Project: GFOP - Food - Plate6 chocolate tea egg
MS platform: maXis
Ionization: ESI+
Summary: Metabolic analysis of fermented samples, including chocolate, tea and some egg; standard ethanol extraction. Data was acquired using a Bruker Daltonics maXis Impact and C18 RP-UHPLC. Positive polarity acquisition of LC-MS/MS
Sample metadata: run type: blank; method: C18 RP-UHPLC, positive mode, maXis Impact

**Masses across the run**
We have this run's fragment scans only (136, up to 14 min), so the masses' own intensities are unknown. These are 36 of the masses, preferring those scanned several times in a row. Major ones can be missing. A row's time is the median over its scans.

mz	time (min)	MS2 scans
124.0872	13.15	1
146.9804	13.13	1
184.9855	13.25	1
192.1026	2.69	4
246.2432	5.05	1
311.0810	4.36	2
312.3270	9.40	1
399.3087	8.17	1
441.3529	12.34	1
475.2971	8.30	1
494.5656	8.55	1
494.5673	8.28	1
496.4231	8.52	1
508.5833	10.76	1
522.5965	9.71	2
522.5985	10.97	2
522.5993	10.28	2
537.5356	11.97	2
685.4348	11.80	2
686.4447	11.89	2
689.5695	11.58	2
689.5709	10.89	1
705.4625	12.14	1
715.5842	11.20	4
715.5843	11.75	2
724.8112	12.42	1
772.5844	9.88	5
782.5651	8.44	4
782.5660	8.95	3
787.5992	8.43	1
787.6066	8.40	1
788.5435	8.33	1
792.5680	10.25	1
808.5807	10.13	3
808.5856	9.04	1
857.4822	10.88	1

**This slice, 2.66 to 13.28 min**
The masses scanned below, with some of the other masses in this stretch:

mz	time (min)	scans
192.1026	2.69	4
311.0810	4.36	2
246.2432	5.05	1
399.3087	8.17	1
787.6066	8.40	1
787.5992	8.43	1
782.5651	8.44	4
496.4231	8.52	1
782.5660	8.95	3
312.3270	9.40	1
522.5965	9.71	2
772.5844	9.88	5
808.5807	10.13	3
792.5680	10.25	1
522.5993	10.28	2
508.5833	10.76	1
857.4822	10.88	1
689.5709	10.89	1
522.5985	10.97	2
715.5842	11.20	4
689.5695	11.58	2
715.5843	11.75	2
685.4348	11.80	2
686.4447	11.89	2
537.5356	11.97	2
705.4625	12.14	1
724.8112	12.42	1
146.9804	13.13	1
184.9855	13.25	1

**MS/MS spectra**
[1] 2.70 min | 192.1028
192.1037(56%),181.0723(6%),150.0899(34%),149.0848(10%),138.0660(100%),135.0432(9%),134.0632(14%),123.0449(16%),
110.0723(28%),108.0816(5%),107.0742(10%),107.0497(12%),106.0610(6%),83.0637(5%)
Composition C11H14NO2+; not identified further. This scan alone may not settle the call.

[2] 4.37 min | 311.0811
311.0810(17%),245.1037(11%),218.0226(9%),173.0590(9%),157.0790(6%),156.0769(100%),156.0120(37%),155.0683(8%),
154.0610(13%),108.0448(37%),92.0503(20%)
[M+H]+ of C12H14N4O4S, probably Sulfadimethoxine, COc1cc(NS(=O)(=O)c2ccc(N)cc2)nc(OC)n1. (p = 0.79). Likely class: Benzene and substituted derivatives.
Candidates for C12H14N4O4S [M+H]+, with the chance of each:
  Sulfadimethoxine, COc1cc(NS(=O)(=O)c2ccc(N)cc2)nc(OC)n1: 0.79
  sulphamoprine, COc1cc(OC)nc(NS(=O)(=O)c2ccc(N)cc2)n1: 0.09
  Sulfadoxine, COc1ncnc(NS(=O)(=O)c2ccc(N)cc2)c1OC: 0.05
  other: 0.07
Assigned peaks:
  92.0503 C6H6N+ from *c1ccc(N)cc1
  108.0448 C6H6NO+
  154.0610 C6H8N3O2+ from *Nc1cc(OC)nc(OC)n1
  156.0120 C6H6NO2S+ from *S(=O)(=O)c1ccc(N)cc1
  156.0769 C6H10N3O2+ from *Nc1cc(OC)nc(OC)n1
  218.0226 C6H8N3O4S+ from *S(=O)(=O)Nc1cc(OC)nc(OC)n1
  245.1037 C12H13N4O2+ loss of H2O2S
  311.0810 C12H15N4O4S+ precursor

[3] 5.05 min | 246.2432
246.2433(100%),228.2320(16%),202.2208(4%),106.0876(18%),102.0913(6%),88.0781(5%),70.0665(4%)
Composition C14H32NO2+; not identified further. This scan alone may not settle the call.

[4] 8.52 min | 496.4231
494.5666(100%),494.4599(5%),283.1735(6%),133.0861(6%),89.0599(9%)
Likely formula C26H54O7 ([M+NH4]+, ion C26H58NO7+). Some main peaks are unassigned, so the spectrum may be mixed.

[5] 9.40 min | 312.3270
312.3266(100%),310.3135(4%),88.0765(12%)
Likely formula C20H41NO ([M+H]+, ion C20H42NO+). (p = 0.82).
Candidates for C20H41NO [M+H]+, with the chance of each:
  4-hexadecylmorpholine, CCCCCCCCCCCCCCCCN1CCOCC1: 0.34
  other: 0.66
Assigned peaks:
  88.0765 C4H10NO+
  312.3266 C20H42NO+ precursor

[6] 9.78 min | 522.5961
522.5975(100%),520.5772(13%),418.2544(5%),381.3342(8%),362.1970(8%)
Best ion formula, uncertain: C36H76N+.

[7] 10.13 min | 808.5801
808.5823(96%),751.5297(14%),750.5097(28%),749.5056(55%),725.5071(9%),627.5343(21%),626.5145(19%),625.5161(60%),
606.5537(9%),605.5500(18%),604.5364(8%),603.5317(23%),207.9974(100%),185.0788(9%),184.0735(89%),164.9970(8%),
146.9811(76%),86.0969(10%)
Best ion formula, uncertain: C44H84NNaO8P+. (p = 0.66). Likely class: Glycerophospholipids.
Assigned peaks:
  86.0969 C5H12N+
  146.9811 C2H5NaO4P+
  207.9974 C3H8NNaO6P+
  603.5317 C37H72NaO4+
  725.5071 C39H75NaO8P+ loss of C5H9N
  808.5823 C44H84NNaO8P+ precursor

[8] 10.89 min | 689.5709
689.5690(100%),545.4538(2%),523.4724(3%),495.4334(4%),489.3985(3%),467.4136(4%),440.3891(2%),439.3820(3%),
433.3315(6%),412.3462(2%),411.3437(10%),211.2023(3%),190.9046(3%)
Likely formula C41H78O6 ([M+Na]+, ion C41H78NaO6+).

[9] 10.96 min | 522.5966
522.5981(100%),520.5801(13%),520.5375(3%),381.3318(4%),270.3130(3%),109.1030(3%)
Composition C36H76N+; not identified further.

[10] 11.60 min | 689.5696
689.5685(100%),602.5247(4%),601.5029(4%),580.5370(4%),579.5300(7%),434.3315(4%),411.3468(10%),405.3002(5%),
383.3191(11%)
Best ion formula, uncertain: C41H78NaO6+. This scan alone may not settle the call.

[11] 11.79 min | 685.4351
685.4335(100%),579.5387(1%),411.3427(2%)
Composition C42H63NaO4P+; not identified further. This ion alone may not settle the call.

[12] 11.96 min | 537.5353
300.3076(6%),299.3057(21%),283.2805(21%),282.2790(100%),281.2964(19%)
[M+H]+ of C34H68N2O2; a weak lead is N-[2-(hexadecanoylamino)ethyl]hexadecanamide, CCCCCCCCCCCCCCCC(=O)NCCNC(=O)CCCCCCCCCCCCCCC or something close to it. (p = 0.68). Likely class: Fatty Acyls.
Assigned peaks:
  281.2964 C18H37N2+
  282.2790 C18H36NO+
  299.3057 C18H39N2O+

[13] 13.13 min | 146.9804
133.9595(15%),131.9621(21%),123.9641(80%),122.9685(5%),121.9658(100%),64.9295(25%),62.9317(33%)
Reads as inorganic or metal-containing ion. (p = 0.80)

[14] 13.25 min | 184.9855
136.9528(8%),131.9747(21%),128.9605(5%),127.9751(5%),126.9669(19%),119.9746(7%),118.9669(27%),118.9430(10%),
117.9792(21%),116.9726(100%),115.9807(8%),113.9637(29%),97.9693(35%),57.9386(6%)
Reads as inorganic or metal-containing ion. (p = 0.80)

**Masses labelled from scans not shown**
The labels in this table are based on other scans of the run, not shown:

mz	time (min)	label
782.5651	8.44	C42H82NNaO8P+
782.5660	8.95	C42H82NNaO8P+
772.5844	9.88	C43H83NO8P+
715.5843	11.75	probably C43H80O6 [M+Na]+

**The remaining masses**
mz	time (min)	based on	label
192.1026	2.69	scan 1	probably C11H14NO2+
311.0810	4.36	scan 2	likely Sulfadimethoxine, C12H14N4O4S [M+H]+, often an added standard
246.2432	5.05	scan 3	probably C14H32NO2+
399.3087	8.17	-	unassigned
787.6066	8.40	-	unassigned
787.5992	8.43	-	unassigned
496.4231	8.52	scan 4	probably C26H54O7 [M+NH4]+ (the spectrum may be mixed)
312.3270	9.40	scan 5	probably C20H41NO [M+H]+
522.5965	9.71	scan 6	tentatively C36H76N+
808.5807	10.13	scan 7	tentatively C44H84NNaO8P+
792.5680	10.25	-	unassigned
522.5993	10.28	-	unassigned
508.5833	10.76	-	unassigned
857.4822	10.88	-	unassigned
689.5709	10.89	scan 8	probably C41H78O6 [M+Na]+
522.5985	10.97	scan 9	probably C36H76N+
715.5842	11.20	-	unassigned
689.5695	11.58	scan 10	tentatively C41H78NaO6+
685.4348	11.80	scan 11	probably C42H63NaO4P+
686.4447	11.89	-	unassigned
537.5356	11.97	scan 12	tentatively N-[2-(hexadecanoylamino)ethyl]hexadecanamide or an isomer, C34H68N2O2 [M+H]+, usually a lab contaminant
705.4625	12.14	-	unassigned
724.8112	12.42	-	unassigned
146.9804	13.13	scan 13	probably an inorganic or metal-containing ion
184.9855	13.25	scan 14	probably an inorganic or metal-containing ion